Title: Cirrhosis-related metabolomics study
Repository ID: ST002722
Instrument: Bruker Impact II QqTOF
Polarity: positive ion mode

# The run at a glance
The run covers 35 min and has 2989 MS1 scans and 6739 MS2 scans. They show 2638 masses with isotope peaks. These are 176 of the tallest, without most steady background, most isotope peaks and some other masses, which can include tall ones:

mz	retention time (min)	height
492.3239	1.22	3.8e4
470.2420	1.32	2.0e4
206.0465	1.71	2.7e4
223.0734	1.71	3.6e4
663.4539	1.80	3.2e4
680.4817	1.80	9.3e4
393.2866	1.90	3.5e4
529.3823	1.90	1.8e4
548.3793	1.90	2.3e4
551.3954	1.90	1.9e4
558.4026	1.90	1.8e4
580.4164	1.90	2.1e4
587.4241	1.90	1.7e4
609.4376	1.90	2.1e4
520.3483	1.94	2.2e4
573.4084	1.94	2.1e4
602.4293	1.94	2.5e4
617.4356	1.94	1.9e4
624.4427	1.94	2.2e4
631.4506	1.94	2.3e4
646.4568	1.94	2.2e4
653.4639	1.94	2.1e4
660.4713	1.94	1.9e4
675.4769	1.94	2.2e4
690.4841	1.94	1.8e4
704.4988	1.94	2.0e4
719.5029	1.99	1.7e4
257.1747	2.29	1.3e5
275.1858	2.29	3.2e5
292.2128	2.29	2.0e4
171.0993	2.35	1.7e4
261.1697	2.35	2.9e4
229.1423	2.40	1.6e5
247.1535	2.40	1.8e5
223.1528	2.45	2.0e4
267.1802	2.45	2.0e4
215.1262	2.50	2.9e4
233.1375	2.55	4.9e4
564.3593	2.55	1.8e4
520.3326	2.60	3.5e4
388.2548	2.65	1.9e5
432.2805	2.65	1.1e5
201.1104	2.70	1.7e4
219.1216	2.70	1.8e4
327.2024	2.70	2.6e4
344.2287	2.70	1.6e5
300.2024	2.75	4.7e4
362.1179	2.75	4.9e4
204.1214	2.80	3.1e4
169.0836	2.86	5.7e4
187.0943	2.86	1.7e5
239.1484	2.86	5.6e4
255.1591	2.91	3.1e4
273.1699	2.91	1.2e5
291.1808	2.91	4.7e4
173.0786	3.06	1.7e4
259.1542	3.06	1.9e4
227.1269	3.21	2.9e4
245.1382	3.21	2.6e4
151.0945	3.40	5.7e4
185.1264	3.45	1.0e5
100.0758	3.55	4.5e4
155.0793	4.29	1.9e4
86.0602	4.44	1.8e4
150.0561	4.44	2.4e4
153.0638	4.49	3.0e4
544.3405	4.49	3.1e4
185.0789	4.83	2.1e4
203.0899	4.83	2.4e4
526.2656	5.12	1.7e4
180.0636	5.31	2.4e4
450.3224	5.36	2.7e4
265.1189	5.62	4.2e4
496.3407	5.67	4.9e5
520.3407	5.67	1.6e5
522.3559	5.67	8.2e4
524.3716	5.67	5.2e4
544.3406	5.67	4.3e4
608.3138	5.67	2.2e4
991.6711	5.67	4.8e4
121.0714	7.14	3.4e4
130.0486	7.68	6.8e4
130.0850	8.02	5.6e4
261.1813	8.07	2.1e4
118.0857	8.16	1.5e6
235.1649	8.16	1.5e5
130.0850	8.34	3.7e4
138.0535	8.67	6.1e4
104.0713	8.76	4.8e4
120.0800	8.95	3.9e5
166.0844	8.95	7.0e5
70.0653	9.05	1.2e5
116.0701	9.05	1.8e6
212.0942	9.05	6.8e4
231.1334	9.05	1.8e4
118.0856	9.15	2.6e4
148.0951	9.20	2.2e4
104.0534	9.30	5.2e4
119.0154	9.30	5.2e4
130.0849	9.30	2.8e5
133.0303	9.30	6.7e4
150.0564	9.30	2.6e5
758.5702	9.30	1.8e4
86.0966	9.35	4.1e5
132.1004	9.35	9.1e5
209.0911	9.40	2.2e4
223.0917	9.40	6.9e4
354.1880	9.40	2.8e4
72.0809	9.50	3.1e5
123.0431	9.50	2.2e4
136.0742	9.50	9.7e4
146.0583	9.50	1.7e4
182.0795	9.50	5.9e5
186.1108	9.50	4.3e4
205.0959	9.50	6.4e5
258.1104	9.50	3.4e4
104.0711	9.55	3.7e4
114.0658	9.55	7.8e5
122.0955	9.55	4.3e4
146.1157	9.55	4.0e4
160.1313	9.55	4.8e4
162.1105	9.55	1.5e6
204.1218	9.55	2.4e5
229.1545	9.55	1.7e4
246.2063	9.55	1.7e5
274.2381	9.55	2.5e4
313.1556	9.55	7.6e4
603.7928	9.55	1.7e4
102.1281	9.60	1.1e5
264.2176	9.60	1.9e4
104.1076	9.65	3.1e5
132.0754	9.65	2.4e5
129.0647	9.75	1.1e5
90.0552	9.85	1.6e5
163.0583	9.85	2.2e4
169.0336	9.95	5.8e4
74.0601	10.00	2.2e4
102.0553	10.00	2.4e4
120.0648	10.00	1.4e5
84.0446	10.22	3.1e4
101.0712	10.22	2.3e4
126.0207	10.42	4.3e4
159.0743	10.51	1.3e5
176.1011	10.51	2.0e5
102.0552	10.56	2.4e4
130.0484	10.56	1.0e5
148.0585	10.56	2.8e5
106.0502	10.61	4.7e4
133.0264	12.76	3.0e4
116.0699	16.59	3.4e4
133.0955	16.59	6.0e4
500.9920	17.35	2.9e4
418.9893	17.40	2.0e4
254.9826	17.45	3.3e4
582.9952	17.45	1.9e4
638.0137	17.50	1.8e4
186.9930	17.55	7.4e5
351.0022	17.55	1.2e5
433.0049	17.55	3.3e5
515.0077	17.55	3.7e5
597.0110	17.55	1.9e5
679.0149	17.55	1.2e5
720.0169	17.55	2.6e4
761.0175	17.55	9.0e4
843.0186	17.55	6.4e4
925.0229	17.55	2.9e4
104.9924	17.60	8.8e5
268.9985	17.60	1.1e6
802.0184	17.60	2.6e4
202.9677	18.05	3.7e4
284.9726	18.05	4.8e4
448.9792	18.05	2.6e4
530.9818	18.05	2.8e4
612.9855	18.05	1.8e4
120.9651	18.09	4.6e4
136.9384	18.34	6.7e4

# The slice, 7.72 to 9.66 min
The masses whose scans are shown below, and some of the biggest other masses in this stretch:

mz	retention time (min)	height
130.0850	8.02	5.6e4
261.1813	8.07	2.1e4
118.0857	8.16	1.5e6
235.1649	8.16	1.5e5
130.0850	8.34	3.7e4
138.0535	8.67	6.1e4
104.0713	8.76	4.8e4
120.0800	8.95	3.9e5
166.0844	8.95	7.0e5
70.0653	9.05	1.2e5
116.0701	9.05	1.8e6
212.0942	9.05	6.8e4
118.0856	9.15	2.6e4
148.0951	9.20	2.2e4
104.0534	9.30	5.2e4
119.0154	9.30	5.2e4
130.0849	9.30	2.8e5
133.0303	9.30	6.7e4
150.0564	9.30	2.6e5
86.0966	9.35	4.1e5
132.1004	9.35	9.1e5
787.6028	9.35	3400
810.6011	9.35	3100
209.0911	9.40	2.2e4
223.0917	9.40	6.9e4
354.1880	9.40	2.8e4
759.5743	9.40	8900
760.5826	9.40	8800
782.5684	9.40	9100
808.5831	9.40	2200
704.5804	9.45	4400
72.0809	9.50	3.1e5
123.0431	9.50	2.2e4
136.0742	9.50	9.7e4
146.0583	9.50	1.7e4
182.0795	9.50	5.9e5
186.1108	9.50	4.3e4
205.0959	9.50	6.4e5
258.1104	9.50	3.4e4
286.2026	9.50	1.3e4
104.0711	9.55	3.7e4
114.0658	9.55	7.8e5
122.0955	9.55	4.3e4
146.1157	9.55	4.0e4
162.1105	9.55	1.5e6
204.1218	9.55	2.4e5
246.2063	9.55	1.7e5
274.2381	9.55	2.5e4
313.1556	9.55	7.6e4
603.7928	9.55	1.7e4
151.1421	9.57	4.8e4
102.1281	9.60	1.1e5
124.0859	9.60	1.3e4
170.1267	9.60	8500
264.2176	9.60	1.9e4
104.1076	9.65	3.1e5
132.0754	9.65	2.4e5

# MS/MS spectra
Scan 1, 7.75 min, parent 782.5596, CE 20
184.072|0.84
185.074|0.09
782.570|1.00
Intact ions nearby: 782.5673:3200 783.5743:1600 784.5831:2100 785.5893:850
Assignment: Tentative composition C42H82NNaO8P+. This ion alone may not settle the call.

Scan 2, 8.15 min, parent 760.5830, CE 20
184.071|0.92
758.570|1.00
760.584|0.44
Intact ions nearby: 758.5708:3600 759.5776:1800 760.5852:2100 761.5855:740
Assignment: The ion is C42H83NO8P+.

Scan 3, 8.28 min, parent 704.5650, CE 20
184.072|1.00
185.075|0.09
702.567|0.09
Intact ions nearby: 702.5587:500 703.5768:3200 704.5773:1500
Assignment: Likely formula C39H78NO7P ([M+H]+, ion C39H79NO7P+).
Assigned peaks:
184.072: C5H15NO4P+

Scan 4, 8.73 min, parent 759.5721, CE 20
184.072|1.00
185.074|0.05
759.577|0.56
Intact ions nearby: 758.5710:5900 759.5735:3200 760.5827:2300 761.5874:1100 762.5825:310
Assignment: Likely the lipid PC 34:2 (C42H80NO8P, [M+H]+). What was isolated is the M+1 isotope of that ion.

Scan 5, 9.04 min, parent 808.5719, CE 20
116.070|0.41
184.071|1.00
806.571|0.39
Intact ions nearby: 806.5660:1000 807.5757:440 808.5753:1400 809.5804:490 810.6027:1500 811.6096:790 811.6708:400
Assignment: Likely formula C42H82NO11P ([M+H]+, ion C42H83NO11P+).
Chance of each structure:
0.44 CCCCCCCCCCCCCCCC(=O)OCC(COP(=O)([O-])OCC[N+](C)(C)C)OC(=O)CCCCCCCC1OOC(CCCCCCCC)O1 as [M+H]+
0.09 CCCCCCCCCCCCCCCC(=O)OCC(COP(=O)(O)OCC[N+](C)(C)C)OC(=O)CCCCCCCC1OOOC1CCCCCCCC as [M]+
0.47 none of these
Assigned peaks:
116.070: C5H10NO2+
184.071: C5H15NO4P+

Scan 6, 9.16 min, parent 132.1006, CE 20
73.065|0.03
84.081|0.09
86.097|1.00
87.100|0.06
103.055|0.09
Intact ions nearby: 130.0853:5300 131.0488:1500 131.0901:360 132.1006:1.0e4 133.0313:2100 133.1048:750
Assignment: [M+H]+ of C6H13NO2; a weak lead is Leucine, CC(C)CC(N)C(=O)O or something close to it.
Assigned peaks:
84.081: C5H10N+ (loss of CH4O2)
86.097: C5H12N+ (loss of CH2O2)

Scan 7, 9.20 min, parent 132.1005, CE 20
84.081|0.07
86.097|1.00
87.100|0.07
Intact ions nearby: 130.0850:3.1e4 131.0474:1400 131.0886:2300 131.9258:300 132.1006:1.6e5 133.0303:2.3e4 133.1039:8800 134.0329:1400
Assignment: [M+H]+ of C6H13NO2; a weak lead is Leucine, CC(C)CC(N)C(=O)O or something close to it. Class: Carboxylic acids and derivatives.
Assigned peaks:
84.081: C5H10N+ (loss of CH4O2)
86.097: C5H12N+ (loss of CH2O2)

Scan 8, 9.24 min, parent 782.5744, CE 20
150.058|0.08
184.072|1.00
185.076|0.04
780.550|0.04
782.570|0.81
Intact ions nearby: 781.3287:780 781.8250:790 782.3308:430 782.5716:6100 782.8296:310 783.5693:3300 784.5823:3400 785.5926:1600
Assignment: Likely formula C44H80NO8P ([M+H]+, ion C44H81NO8P+).
Assigned peaks:
184.072: C5H15NO4P+
782.570: C44H81NO8P+ precursor

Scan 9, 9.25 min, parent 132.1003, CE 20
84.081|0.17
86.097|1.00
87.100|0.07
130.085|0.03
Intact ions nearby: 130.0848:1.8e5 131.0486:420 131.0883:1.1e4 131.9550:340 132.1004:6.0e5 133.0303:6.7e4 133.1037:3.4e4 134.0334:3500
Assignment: [M+H]+ of C6H13NO2; a weak lead is Leucine, CC(C)CC(N)C(=O)O or something close to it.
Assigned peaks:
84.081: C5H10N+ (loss of CH4O2)
86.097: C5H12N+ (loss of CH2O2)

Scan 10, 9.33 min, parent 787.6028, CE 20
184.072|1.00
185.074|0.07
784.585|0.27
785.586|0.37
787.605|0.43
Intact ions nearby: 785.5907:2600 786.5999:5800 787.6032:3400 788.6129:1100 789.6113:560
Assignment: The ion is C44H85NO8P+. What was isolated is the M+1 isotope of that ion.

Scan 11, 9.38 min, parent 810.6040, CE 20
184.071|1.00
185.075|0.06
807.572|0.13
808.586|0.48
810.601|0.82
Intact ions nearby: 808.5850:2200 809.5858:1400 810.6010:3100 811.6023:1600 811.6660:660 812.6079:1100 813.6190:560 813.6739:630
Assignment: Tentative composition C46H85NO8P+.
Assigned peaks:
184.071: C5H15NO4P+
810.601: C46H85NO8P+ precursor

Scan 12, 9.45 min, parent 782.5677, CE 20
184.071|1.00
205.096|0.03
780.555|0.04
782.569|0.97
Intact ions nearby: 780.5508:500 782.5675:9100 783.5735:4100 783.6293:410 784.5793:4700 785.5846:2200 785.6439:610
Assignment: Likely formula C44H80NO8P ([M+H]+, ion C44H81NO8P+).
Assigned peaks:
184.071: C5H15NO4P+
782.569: C44H81NO8P+ precursor

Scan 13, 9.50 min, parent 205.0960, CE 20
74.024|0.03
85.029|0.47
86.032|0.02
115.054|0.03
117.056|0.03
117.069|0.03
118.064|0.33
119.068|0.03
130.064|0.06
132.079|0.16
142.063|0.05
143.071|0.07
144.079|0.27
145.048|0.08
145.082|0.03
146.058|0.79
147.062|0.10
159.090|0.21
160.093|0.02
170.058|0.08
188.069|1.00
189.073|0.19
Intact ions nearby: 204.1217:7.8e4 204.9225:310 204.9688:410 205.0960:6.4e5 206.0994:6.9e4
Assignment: Likely Tryptophan, NC(Cc1c[nH]c2ccccc12)C(=O)O (C11H12N2O2, [M+H]+).
Chance of each structure for C11H12N2O2 [M+H]+:
0.82 Tryptophan, NC(Cc1c[nH]c2ccccc12)C(=O)O
0.18 none of these
Assigned peaks:
85.029: C4H5O2+ (loss of C7H8N2)
118.064: C8H8N+ (*c1c[nH]c2ccccc12)
130.064: C9H8N+ indolylmethyl (quinolinium)
132.079: C9H10N+ (*Cc1c[nH]c2ccccc12)
142.063: C10H8N+ (loss of CH5NO2)
144.079: C10H10N+ (loss of CH3NO2)
146.058: C9H8NO+ (loss of C2H5NO)
159.090: C10H11N2+ tryptophan immonium
170.058: C11H8NO+ (loss of H2O + NH3)
188.069: C11H10NO2+ (loss of NH3)

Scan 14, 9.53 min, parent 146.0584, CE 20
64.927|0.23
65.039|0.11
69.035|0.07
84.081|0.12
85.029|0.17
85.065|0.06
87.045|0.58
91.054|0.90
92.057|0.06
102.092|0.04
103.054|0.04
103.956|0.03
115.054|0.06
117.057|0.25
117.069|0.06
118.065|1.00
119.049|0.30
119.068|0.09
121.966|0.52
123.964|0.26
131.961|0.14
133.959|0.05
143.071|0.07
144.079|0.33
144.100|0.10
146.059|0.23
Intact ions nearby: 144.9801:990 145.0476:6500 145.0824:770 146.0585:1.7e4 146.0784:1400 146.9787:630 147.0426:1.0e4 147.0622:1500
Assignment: Comes out with scan 13, which has this ion among its fragments, so it may be a piece broken off in the ion source. Without that clue: The ion is C9H8NO+. A better scan would help confirm this.
Assigned peaks:
65.039: C5H5+ (loss of C4H3NO)
69.035: C4H5O+ (loss of C5H3N)
91.054: C7H7+ (loss of C2HNO)
103.054: C8H7+ (loss of HNCO)
118.065: C8H8N+ (loss of CO)
119.049: C8H7O+ (loss of HCN)
146.059: C9H8NO+ precursor

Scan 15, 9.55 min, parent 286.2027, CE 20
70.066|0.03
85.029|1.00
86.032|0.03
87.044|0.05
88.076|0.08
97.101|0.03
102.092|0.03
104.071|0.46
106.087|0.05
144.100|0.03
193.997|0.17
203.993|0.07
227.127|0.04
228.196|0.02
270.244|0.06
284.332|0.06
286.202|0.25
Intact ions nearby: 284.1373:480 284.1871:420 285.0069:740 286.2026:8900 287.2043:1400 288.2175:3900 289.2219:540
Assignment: Tentative composition C15H28NO4+.
Assigned peaks:
85.029: C4H5O2+
87.044: C4H7O2+ (loss of C11H21NO2)
88.076: C4H10NO+ (loss of C11H18O3)
104.071: C4H10NO2+ (loss of C11H18O2)
106.087: C4H12NO2+ (loss of C11H16O2)
227.127: C12H19O4+ (loss of C3H9N)
286.202: C15H28NO4+ precursor

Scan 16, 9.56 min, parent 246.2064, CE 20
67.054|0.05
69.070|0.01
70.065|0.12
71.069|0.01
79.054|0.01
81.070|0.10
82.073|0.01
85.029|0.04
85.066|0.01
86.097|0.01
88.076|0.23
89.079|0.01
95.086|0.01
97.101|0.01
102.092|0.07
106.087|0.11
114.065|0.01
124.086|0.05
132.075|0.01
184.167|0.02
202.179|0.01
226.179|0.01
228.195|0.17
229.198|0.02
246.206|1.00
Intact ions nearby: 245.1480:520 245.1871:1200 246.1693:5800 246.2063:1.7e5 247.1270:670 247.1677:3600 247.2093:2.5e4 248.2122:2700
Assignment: Likely formula C13H27NO3 ([M+H]+, ion C13H28NO3+).
Assigned peaks:
67.054: C5H7+
69.070: C5H9+ (loss of C8H19NO3)
70.065: C4H8N+ (loss of C9H20O3)
79.054: C6H7+
81.070: C6H9+
85.029: C4H5O2+
88.076: C4H10NO+ (loss of C9H18O2)
95.086: C7H11+
102.092: C5H12NO+ (loss of C8H16O2)
106.087: C4H12NO2+ (loss of C9H16O)
202.179: C11H24NO2+ (loss of C2H4O)
228.195: C13H26NO2+ (loss of H2O)
246.206: C13H28NO3+ precursor

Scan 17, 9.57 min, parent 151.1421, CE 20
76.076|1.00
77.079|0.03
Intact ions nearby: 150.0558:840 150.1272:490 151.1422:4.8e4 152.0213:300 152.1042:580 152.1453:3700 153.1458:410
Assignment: The ion is C6H19N2O2+.
Assigned peaks:
76.076: C3H10NO+ (loss of C3H9NO)

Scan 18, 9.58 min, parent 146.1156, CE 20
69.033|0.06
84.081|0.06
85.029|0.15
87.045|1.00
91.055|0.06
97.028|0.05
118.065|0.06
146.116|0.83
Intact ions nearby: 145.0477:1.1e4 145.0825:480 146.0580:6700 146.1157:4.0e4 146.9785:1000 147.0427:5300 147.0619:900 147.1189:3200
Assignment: [M]+ of C7H16NO2; best candidate, uncertain: Acetylcholine, CC(=O)OCC[N+](C)(C)C.
Chance of each structure for C7H16NO2 [M]+:
0.68 Acetylcholine, CC(=O)OCC[N+](C)(C)C
0.08 Deoxycarnitine, C[N+](C)(C)CCCC(=O)O
0.05 2-formyloxypropyl(trimethyl)azanium, CC(C[N+](C)(C)C)OC=O
0.03 3-formyloxypropyl(trimethyl)azanium, C[N+](C)(C)CCCOC=O
0.16 none of these
Assigned peaks:
69.033: C4H5O+
84.081: C5H10N+ (loss of C2H6O2)
87.045: C4H7O2+ (loss of C3H9N)
146.116: C7H16NO2+ precursor

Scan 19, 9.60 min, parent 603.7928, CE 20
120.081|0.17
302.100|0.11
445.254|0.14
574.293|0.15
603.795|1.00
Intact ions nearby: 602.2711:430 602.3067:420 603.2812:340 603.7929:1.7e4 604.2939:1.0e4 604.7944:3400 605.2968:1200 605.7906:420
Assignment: Reads as multiply charged ion. This ion alone may not settle the call.

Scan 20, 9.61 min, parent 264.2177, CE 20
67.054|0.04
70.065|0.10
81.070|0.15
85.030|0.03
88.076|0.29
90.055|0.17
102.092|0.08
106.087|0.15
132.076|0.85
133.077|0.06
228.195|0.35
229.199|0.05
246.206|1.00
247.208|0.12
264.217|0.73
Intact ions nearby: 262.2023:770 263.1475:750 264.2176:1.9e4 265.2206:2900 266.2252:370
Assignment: Tentative composition C13H30NO4+.
Assigned peaks:
70.065: C4H8N+
81.070: C6H9+
88.076: C4H10NO+ (loss of C9H20O3)
90.055: C3H8NO2+ (loss of C10H22O2)
102.092: C5H12NO+ (loss of C8H18O3)
106.087: C4H12NO2+ (loss of C9H18O2)
228.195: C13H26NO2+ (loss of 2 H2O)
246.206: C13H28NO3+ (loss of H2O)
264.217: C13H30NO4+ precursor

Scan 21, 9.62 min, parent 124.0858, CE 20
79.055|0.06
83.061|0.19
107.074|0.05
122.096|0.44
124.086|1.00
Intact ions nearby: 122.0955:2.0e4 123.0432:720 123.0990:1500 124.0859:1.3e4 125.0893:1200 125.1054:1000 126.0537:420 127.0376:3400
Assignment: The ion is C6H10N3+. A better scan would help confirm this.

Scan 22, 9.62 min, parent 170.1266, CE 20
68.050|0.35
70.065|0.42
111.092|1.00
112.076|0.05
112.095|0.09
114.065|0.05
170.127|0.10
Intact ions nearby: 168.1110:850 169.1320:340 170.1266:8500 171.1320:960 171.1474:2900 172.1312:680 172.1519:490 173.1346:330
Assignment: Likely formula C8H15N3O ([M+H]+, ion C8H16N3O+).
Assigned peaks:
68.050: C4H6N+ (loss of C4H10N2O)
70.065: C4H8N+ (loss of C4H8N2O)
111.092: C6H11N2+ (loss of C2H5NO)
112.076: C6H10NO+ (loss of C2H6N2)
114.065: C4H8N3O+ (loss of C4H8)
170.127: C8H16N3O+ precursor

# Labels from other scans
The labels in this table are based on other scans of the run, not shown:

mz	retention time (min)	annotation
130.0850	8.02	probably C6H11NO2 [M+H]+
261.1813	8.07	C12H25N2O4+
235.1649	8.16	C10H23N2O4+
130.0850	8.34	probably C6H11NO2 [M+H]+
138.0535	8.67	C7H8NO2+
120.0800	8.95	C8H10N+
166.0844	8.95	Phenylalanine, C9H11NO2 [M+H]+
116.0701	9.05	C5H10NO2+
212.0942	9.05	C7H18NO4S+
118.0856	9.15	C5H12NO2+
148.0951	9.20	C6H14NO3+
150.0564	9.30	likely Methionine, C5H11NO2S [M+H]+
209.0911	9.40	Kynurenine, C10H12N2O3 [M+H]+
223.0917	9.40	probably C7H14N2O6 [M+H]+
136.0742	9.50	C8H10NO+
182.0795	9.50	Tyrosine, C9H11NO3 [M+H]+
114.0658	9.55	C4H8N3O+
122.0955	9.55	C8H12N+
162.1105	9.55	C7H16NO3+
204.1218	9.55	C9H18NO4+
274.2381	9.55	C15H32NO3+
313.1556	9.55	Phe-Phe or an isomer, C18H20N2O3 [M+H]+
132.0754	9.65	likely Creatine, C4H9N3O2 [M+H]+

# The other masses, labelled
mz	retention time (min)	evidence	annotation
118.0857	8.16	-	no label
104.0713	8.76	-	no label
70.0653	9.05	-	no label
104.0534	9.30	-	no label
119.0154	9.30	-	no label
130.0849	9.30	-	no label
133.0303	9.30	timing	probably [M+H-NH3]+ of the molecule that gives 150.0564 (likely Methionine)
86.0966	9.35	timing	probably an in-source fragment of the molecule that gives 132.1004 (tentatively Leucine or an isomer)
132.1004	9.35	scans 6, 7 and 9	tentatively Leucine or an isomer, C6H13NO2 [M+H]+
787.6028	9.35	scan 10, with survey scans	probably an isotope peak of 786.5991
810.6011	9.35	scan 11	tentatively C46H85NO8P+
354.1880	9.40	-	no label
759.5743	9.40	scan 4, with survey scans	probably an isotope peak of 758.5702
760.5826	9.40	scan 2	probably C42H83NO8P+
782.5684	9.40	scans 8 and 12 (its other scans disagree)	probably C44H80NO8P [M+H]+
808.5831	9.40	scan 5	probably C42H82NO11P [M+H]+
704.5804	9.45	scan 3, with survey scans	probably an isotope peak of 703.5766, and not the ion that its scan alone suggests
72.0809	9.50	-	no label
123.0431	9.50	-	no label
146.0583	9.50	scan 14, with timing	C9H8NO+, probably an in-source fragment of the molecule that gives 205.0959 (likely Tryptophan)
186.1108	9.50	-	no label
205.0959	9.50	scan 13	likely Tryptophan, C11H12N2O2 [M+H]+
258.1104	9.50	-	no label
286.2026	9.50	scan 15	tentatively C15H28NO4+
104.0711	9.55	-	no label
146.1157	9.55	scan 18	tentatively Acetylcholine, C7H16NO2 [M]+
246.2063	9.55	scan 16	probably C13H27NO3 [M+H]+
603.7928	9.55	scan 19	probably a multiply charged ion
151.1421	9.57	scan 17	C6H19N2O2+
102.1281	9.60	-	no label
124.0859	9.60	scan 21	probably C6H10N3+
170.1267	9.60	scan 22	probably C8H15N3O [M+H]+
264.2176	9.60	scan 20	tentatively C13H30NO4+
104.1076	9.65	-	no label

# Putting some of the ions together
- At 9.30 min, 2 masses probably come from one molecule, likely Methionine (C5H11NO2S): 150.0564 [M+H]+ and 133.0303 [M+H-NH3]+.
- At 9.35 min, 2 masses probably come from one molecule, tentatively Leucine or an isomer (C6H13NO2): 132.1004 [M+H]+ and 86.0966 fragment.
- At 9.50 min, 2 masses probably come from one molecule, likely Tryptophan (C11H12N2O2): 205.0959 [M+H]+ and 146.0583 fragment.